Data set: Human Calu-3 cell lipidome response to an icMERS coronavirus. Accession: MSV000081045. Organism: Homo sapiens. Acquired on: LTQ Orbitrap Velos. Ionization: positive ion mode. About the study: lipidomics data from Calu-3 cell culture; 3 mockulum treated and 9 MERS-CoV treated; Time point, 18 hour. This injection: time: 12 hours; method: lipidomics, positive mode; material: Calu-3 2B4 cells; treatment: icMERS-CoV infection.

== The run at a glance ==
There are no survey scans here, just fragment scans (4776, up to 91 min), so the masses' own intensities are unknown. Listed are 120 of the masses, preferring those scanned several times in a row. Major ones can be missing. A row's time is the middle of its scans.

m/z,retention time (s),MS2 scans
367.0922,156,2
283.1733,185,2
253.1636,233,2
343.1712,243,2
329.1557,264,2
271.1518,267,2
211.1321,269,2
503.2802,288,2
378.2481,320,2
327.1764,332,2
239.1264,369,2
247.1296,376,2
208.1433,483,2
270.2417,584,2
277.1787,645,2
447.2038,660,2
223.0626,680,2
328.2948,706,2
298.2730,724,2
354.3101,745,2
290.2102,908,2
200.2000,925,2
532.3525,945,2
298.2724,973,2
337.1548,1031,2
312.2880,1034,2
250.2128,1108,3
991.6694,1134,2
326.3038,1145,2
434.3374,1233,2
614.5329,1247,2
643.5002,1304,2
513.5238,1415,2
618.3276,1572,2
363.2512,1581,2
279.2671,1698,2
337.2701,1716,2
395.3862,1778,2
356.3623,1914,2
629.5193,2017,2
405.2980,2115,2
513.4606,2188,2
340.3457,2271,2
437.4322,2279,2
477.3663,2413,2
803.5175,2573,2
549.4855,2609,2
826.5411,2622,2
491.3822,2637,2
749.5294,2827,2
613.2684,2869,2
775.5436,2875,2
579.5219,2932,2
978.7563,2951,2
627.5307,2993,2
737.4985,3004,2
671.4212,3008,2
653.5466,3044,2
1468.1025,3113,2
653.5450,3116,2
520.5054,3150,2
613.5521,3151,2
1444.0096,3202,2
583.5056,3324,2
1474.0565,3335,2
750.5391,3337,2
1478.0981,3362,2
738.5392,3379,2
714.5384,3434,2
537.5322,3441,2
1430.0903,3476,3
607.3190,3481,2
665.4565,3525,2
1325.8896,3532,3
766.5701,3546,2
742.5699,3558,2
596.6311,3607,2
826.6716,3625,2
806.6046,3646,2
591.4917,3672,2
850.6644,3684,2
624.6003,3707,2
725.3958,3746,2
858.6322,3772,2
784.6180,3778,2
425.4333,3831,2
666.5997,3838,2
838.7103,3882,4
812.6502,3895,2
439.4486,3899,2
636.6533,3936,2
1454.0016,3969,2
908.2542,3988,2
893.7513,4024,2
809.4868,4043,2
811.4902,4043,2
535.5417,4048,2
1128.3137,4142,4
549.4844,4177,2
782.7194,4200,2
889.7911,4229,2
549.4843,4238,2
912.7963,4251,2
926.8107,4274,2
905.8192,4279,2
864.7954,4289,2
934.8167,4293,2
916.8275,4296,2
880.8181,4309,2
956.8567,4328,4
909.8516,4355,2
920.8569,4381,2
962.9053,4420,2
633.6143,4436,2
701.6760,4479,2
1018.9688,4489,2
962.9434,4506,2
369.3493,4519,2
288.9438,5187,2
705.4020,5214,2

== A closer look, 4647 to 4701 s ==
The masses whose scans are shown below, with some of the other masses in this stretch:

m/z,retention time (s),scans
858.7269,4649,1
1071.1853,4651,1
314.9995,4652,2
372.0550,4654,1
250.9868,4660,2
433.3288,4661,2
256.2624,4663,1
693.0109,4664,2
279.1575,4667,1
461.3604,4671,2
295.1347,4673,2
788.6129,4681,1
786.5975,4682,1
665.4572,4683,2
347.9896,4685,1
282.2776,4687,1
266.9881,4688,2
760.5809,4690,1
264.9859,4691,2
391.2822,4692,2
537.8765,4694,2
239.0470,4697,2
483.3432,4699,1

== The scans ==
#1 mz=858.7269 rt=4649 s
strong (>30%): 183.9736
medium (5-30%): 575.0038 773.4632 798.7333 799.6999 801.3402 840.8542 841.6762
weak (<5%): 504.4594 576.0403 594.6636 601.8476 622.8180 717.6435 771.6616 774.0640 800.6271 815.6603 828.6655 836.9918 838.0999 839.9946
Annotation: Ion formula probably C50H101NO7P+. Another ion of the same compound would help confirm this. Some main peaks are unassigned, so the spectrum may be mixed.

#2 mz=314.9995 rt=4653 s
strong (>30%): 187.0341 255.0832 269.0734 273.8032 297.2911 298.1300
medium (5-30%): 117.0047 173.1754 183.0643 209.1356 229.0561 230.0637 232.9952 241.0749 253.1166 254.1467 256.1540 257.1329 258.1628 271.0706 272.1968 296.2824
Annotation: Likely inorganic or metal-containing ion. This scan alone may not settle the call.

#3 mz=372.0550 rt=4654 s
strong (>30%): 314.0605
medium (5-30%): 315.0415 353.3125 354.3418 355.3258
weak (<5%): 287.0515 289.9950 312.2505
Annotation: Likely inorganic or metal-containing ion. This scan alone may not settle the call.

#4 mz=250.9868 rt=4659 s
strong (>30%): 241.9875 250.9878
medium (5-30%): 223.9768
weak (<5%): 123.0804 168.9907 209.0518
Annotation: Likely inorganic or metal-containing ion.

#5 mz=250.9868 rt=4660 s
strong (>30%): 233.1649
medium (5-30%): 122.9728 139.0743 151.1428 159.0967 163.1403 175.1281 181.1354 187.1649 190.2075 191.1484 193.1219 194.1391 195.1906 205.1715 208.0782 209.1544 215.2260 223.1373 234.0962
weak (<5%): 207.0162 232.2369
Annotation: Likely inorganic or metal-containing ion. This scan alone may not settle the call.

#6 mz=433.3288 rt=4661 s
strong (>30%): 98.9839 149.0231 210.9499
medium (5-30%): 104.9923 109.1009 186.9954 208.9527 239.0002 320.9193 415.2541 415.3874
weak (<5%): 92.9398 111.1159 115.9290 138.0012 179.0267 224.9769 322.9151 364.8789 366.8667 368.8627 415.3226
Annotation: Ion formula probably C27H45O4+. This scan alone may not settle the call.

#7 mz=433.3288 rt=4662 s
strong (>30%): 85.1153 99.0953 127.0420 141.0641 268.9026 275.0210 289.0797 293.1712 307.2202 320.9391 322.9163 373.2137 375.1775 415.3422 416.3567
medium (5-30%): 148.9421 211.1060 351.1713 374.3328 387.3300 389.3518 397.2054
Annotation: Ion formula probably C27H45O4+. Some main peaks are unassigned, so the spectrum may be mixed.

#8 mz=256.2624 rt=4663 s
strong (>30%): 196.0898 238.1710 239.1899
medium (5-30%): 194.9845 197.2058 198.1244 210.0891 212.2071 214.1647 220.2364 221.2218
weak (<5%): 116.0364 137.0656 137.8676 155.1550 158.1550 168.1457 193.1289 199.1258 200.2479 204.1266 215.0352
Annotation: Ion formula C16H34NO+; adduct and structure open. This scan alone may not settle the call. Some main peaks are unassigned, so the spectrum may be mixed.

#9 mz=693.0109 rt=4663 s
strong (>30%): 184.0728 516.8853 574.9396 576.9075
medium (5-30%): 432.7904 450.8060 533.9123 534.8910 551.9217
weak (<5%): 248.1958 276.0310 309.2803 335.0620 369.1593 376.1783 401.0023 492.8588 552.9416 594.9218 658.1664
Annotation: Likely inorganic or metal-containing ion.

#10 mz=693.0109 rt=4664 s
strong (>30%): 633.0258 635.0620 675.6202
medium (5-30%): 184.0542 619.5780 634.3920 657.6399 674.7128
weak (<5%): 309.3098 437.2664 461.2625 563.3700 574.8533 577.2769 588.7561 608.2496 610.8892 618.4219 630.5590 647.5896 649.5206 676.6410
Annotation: Likely inorganic or metal-containing ion. This scan alone may not settle the call.

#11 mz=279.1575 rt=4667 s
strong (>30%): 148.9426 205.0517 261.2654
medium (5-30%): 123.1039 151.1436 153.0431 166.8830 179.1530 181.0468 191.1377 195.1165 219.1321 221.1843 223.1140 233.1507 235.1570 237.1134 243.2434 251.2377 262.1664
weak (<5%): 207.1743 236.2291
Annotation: Ion formula probably C16H23O4+. Some main peaks are unassigned, so the spectrum may be mixed.

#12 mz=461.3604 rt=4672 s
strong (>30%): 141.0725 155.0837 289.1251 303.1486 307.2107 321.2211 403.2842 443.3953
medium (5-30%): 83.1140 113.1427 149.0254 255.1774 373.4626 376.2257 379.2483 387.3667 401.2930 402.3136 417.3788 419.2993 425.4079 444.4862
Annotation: Ion formula probably C29H49O4+. This scan alone may not settle the call. Some main peaks are unassigned, so the spectrum may be mixed.

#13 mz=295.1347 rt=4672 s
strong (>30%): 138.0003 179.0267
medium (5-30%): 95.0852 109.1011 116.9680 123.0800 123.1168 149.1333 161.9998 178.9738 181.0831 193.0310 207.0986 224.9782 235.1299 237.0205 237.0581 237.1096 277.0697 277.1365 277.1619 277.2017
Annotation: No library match. No formula scored well. Low-mass fragments fit 123.1168 C9H15+, 109.1011 C8H13+, 95.0852 C7H11+.

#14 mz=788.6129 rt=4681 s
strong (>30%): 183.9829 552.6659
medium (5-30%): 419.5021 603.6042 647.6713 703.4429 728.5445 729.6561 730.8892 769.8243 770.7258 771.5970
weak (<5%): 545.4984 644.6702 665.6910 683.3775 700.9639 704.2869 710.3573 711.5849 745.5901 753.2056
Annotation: Ion formula probably C44H87NO8P+. This scan alone may not settle the call. Some main peaks are unassigned, so the spectrum may be mixed.

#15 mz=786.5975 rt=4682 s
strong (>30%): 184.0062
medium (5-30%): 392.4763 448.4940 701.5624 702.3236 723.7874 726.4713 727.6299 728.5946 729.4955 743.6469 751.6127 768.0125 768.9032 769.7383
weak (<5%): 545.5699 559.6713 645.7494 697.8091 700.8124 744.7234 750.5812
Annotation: Ion formula probably C44H85NO8P+. Likely class: Glycerophospholipids.
Peaks: 728.5946 C42H83NO6P+ loss of C2H2O2 | 750.5812 C44H81NO6P+ loss of 2 H2O

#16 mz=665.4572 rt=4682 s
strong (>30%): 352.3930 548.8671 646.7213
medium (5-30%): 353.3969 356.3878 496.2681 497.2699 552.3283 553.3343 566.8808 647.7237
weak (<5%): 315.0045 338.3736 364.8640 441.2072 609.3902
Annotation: Ion formula probably C42H64O4P+. The selected precursor is its M+2 isotope peak.

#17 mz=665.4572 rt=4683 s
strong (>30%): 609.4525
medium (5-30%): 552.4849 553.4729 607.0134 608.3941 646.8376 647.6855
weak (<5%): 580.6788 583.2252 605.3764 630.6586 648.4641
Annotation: Ion formula probably C42H64O4P+. The selected precursor is its M+2 isotope peak.

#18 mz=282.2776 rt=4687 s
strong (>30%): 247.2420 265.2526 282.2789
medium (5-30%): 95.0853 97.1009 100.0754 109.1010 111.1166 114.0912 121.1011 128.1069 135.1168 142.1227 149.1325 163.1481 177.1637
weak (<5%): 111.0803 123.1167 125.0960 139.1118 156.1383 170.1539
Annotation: A weak lead: FA 18:1 amide, C18H35NO, [M+H]+.
Peaks: 95.0853 C7H11+ loss of C11H25NO | 97.1009 C7H13+ loss of C11H23NO | 100.0754 C5H10NO+ loss of C13H26 | 109.1010 C8H13+ loss of C10H23NO | 111.0803 C7H11O+ loss of C11H25N | 111.1166 C8H15+ loss of C10H21NO | 114.0912 C6H12NO+ loss of C12H24 | 121.1011 C9H13+ | 123.1167 C9H15+ loss of C9H21NO | 125.0960 C8H13O+ loss of C10H23N | 128.1069 C7H14NO+ loss of C11H22 | 135.1168 C10H15+ | 139.1118 C9H15O+ loss of C9H21N | 142.1227 C8H16NO+ loss of C10H20 | 149.1325 C11H17+ | 156.1383 C9H18NO+ loss of C9H18 | 170.1539 C10H20NO+ loss of C8H16 | 247.2420 C18H31+ loss of H2O + NH3 | 265.2526 C18H33O+ loss of NH3 | 282.2789 C18H36NO+ precursor

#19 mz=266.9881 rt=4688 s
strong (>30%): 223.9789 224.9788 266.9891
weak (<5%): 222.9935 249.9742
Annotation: Likely inorganic or metal-containing ion.

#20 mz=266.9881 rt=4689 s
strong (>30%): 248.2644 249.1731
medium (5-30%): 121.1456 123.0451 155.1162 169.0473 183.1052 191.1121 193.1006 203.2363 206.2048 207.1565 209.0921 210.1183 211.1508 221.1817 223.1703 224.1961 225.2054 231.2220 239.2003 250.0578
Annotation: Likely inorganic or metal-containing ion. This scan alone may not settle the call.

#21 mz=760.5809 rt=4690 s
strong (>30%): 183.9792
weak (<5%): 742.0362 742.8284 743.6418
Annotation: Likely the lipid PC 34:1 (C42H82NO8P, [M+H]+). This scan alone may not settle the call.

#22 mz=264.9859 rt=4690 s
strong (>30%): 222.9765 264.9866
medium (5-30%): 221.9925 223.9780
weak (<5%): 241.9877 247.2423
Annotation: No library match. Candidate ion formulas, none certain: C4H11O9P2+ 0.14. Losses from the precursor: C2H2O to 222.9765.

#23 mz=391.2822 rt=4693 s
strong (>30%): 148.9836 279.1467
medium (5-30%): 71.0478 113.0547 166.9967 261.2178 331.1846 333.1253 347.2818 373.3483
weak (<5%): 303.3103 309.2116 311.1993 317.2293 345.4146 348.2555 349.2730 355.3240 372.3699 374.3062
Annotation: Ion formula probably C24H39O4+. Some main peaks are unassigned, so the spectrum may be mixed.

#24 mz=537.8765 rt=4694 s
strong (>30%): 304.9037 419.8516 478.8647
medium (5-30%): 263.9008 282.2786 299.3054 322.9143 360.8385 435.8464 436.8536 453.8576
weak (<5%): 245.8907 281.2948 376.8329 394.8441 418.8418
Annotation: Likely inorganic or metal-containing ion.

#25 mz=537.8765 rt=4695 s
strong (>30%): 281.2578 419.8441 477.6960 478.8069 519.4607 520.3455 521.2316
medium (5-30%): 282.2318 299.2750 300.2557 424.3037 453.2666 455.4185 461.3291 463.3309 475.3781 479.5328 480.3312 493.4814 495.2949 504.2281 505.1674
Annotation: Likely inorganic or metal-containing ion. This scan alone may not settle the call.

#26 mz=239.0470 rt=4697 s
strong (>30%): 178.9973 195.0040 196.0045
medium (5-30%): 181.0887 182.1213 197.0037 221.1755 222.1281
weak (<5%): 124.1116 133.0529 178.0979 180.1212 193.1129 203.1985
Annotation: Likely inorganic or metal-containing ion. This scan alone may not settle the call.

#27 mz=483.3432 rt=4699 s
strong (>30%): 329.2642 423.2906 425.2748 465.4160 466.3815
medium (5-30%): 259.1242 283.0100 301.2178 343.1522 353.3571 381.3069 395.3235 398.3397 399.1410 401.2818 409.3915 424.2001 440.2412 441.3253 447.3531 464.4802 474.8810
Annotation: Ion formula probably C29H48NaO4+. This scan alone may not settle the call.

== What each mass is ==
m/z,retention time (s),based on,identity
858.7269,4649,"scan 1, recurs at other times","tentatively C50H101NO7P+ (the spectrum may be mixed) (perhaps background, or a peak's tail)"
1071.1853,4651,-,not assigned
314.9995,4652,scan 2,probably an inorganic or metal-containing ion
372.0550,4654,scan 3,probably an inorganic or metal-containing ion
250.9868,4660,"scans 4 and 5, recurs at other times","probably an inorganic or metal-containing ion (perhaps background, or a peak's tail)"
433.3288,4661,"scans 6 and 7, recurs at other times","tentatively C27H45O4+ (perhaps background, or a peak's tail)"
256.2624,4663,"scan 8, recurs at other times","probably C16H34NO+ (the spectrum may be mixed) (perhaps background, or a peak's tail)"
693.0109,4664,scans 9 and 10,probably an inorganic or metal-containing ion
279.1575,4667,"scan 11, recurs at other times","tentatively C16H23O4+ (the spectrum may be mixed) (perhaps background, or a peak's tail)"
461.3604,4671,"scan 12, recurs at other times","tentatively C29H49O4+ (the spectrum may be mixed) (perhaps background, or a peak's tail)"
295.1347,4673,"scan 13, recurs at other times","not assigned (perhaps background, or a peak's tail)"
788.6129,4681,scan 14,tentatively C44H87NO8P+ (the spectrum may be mixed)
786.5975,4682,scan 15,tentatively C44H85NO8P+
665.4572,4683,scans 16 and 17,perhaps an isotope peak of C42H64O4P+
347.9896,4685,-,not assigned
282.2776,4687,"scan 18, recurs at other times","tentatively FA 18:1 amide, C18H35NO [M+H]+, usually a lab contaminant (perhaps background, or a peak's tail)"
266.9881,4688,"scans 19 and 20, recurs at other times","probably an inorganic or metal-containing ion (perhaps background, or a peak's tail)"
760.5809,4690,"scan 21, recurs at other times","likely PC 34:1, C42H82NO8P [M+H]+ (perhaps background, or a peak's tail)"
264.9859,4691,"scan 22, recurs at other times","not assigned (perhaps background, or a peak's tail)"
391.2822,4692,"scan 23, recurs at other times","tentatively C24H39O4+ (the spectrum may be mixed) (perhaps background, or a peak's tail)"
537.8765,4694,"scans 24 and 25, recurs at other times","probably an inorganic or metal-containing ion (perhaps background, or a peak's tail)"
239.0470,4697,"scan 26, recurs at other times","probably an inorganic or metal-containing ion (perhaps background, or a peak's tail)"
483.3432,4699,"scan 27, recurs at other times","tentatively C29H48NaO4+ (perhaps background, or a peak's tail)"